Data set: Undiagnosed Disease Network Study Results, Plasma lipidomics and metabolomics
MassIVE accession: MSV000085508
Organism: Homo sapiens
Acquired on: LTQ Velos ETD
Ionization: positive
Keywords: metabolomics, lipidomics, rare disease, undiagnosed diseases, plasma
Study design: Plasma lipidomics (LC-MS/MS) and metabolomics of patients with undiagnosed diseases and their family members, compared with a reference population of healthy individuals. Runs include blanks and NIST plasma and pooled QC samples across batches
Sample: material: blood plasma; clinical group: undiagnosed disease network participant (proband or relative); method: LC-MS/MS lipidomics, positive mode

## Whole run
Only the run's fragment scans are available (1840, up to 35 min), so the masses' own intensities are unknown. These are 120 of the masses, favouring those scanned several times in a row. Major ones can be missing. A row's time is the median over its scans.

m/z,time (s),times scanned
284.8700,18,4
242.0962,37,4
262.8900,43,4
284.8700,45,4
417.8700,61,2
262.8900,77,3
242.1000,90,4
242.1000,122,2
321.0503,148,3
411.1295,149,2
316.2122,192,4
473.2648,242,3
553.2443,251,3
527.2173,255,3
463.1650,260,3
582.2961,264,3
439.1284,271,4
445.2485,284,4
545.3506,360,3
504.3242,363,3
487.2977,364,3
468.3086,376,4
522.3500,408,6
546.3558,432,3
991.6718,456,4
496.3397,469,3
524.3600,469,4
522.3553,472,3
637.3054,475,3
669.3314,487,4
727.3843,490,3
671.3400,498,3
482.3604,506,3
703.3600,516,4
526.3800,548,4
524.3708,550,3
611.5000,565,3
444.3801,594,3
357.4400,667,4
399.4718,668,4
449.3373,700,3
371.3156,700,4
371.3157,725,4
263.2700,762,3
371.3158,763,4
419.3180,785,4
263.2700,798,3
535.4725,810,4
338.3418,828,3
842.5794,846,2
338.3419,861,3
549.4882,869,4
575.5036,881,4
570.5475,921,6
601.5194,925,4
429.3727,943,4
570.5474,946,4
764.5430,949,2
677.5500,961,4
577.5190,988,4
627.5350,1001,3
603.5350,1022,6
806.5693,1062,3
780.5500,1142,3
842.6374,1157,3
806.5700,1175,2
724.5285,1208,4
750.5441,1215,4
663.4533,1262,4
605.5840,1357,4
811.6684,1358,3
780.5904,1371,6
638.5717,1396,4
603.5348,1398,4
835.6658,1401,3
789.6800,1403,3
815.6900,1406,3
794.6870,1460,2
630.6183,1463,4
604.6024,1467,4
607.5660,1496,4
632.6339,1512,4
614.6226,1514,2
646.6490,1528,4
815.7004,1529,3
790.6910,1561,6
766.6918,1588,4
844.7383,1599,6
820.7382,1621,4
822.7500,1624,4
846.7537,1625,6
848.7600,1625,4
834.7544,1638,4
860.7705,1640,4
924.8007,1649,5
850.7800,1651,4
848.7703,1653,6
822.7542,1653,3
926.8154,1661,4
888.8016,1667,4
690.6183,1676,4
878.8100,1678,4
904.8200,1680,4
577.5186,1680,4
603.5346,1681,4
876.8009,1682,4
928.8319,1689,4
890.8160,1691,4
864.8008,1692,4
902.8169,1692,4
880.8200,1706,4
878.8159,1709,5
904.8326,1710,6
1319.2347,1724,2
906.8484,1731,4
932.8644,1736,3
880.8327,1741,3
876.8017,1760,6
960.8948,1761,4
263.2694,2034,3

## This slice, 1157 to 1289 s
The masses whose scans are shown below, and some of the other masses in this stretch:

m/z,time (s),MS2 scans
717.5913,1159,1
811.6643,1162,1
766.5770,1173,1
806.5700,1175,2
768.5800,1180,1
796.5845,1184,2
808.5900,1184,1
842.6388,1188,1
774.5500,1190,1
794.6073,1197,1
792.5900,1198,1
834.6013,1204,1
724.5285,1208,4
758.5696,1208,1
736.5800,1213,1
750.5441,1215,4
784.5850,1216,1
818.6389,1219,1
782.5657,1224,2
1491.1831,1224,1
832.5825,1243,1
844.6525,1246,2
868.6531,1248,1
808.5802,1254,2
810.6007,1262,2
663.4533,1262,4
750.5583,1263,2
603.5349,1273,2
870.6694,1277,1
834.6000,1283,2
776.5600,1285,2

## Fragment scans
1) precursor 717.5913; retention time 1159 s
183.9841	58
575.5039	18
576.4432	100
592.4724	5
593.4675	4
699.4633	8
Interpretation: Best ion formula, uncertain: C40H82N2O6P+. This scan alone may not settle the call.

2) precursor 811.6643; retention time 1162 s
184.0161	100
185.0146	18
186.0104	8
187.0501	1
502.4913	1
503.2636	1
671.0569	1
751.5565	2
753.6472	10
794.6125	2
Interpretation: Tentatively the lipid SM 42:3;O2 (C47H91N2O6P, [M+H]+). This scan alone may not settle the call.
Fragment ions: 184.0161 C7H7NO3P+

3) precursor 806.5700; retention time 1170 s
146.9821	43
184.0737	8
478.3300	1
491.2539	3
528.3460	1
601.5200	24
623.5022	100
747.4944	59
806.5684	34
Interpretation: Probably PC 36:3, C44H82NO8P, as [M+Na]+.
Fragment ions: 146.9821 C2H5NaO4P+; 601.5200 C39H69O4+; 747.4944 C41H73NaO8P+; 806.5684 C44H82NNaO8P+ (precursor)

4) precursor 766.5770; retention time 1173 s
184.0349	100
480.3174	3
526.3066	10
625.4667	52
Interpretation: Best ion formula, uncertain: C44H81NO7P+. This scan alone may not settle the call.

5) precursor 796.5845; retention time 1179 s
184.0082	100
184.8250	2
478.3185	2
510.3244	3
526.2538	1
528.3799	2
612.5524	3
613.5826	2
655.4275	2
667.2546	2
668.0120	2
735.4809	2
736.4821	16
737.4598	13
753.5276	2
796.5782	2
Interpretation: Best ion formula, uncertain: C45H83NO8P+. This scan alone may not settle the call.

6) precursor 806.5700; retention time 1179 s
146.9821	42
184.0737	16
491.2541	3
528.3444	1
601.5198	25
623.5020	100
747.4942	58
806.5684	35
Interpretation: Probably PC 36:3, C44H82NO8P, as [M+Na]+.
Fragment ions: 146.9821 C2H5NaO4P+; 747.4942 C41H73NaO8P+; 806.5684 C44H82NNaO8P+ (precursor)

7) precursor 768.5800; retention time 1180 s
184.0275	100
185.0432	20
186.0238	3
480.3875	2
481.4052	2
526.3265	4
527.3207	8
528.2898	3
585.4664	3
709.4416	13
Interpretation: Best ion formula, uncertain: C44H81NO7P+. The selected precursor is its M+2 isotope peak.

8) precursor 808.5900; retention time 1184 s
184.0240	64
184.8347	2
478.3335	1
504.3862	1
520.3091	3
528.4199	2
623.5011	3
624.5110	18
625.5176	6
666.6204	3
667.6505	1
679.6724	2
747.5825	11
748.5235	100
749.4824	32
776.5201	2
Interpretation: Best ion formula, uncertain: C46H83NO8P+.

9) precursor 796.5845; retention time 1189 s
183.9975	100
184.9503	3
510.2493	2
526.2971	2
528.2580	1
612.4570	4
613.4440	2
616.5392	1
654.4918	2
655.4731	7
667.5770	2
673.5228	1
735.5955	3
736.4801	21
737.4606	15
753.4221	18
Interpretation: Best ion formula, uncertain: C45H83NO8P+. This scan alone may not settle the call. Much of the strong signal is not assigned to this ion.

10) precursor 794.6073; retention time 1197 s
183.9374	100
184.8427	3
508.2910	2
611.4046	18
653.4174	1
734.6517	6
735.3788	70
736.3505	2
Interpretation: Best ion formula, uncertain: C46H85NO7P+. This scan alone may not settle the call. Much of the strong signal is not assigned to this ion.

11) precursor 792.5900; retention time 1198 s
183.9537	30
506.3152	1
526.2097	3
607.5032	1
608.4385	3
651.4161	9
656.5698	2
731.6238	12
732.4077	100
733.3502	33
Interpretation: Best ion formula, uncertain: C46H83NO7P+. Much of the strong signal is not assigned to this ion.

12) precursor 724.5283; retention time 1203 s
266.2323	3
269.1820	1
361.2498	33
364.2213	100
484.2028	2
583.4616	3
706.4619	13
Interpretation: Best ion formula, uncertain: C41H75NO7P+. This scan alone may not settle the call.

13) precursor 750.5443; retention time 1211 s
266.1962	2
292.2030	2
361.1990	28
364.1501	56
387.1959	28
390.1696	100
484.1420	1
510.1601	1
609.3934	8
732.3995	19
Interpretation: Ion formula C43H77NO7P+; adduct and structure open. This scan alone may not settle the call.

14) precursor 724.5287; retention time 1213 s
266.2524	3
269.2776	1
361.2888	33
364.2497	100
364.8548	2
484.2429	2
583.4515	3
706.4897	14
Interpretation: Best ion formula, uncertain: C41H75NO7P+.
Fragment ions: 361.2888 C27H37+; 364.2497 C21H34NO4+

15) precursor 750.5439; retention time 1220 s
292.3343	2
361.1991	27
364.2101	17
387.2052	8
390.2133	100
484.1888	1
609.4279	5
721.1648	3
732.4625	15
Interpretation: Best ion formula, uncertain: C43H77NO7P+. This scan alone may not settle the call.

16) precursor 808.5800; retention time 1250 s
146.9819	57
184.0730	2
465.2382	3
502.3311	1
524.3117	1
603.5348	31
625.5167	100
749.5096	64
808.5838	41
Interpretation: Best ion formula, uncertain: C44H84NNaO8P+. Class: Glycerophospholipids.
Fragment ions: 146.9819 C2H5NaO4P+; 749.5096 C41H75NaO8P+; 808.5838 C44H84NNaO8P+ (precursor)

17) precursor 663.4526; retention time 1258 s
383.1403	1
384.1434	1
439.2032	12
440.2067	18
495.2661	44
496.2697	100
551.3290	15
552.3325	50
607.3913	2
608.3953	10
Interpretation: [M+H]+ of C42H63O4P, probably Tris(2,4-di-tert-butylphenyl)phosphate, CC(C)(C)c1ccc(OP(=O)(Oc2ccc(C(C)(C)C)cc2C(C)(C)C)Oc2ccc(C(C)(C)C)cc2C(C)(C)C)c(C(C)(C)C)c1.

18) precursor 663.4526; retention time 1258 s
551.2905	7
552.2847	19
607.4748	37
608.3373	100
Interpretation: Ion formula C42H64O4P+; adduct and structure open. This scan alone may not settle the call. Much of the strong signal is not assigned to this ion.

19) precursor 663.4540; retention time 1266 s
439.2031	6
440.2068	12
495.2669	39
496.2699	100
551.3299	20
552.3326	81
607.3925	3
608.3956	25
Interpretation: [M+H]+ of C42H63O4P, probably Tris(2,4-di-tert-butylphenyl)phosphate, CC(C)(C)c1ccc(OP(=O)(Oc2ccc(C(C)(C)C)cc2C(C)(C)C)Oc2ccc(C(C)(C)C)cc2C(C)(C)C)c(C(C)(C)C)c1.

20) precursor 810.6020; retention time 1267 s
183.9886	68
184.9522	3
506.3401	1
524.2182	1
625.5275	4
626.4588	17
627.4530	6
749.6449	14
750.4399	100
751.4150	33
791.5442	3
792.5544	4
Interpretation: Ion formula C46H85NO8P+; adduct and structure open. This scan alone may not settle the call. Much of the strong signal is not assigned to this ion.

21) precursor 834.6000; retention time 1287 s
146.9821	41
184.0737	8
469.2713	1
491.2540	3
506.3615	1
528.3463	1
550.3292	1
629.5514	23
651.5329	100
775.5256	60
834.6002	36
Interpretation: Best ion formula, uncertain: C46H86NNaO8P+. Class: Glycerophospholipids.
Fragment ions: 146.9821 C2H5NaO4P+; 629.5514 C41H73O4+; 775.5256 C43H77NaO8P+; 834.6002 C46H86NNaO8P+ (precursor)

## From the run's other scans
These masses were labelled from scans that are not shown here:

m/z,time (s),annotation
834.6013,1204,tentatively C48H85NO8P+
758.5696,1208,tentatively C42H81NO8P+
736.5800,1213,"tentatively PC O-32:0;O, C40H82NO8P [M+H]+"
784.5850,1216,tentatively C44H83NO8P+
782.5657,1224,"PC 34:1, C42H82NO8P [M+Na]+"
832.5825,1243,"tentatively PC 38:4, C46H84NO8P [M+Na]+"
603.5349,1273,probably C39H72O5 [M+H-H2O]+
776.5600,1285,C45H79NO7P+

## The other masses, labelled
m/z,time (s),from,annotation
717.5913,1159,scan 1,tentatively C40H82N2O6P+
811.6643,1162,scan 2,"tentatively SM 42:3;O2, C47H91N2O6P [M+H]+"
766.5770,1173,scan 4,tentatively C44H81NO7P+
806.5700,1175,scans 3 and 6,"likely PC 36:3, C44H82NO8P [M+Na]+"
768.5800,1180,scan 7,perhaps an isotope peak of C44H81NO7P+
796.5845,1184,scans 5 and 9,tentatively C45H83NO8P+
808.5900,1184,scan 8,tentatively C46H83NO8P+
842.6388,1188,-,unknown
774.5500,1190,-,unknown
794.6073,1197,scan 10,tentatively C46H85NO7P+ (the spectrum may be mixed)
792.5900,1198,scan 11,tentatively C46H83NO7P+ (the spectrum may be mixed)
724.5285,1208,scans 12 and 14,tentatively C41H75NO7P+
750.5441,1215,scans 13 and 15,probably C43H77NO7P+
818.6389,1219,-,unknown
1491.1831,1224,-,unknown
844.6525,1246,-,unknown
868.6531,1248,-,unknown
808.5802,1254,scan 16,tentatively C44H84NNaO8P+
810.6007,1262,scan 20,probably C46H85NO8P+ (the spectrum may be mixed)
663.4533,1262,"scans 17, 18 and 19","likely Tris(2,4-di-tert-butylphenyl)phosphate, C42H63O4P [M+H]+, usually a lab contaminant"
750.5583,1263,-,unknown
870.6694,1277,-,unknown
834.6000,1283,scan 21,tentatively C46H86NNaO8P+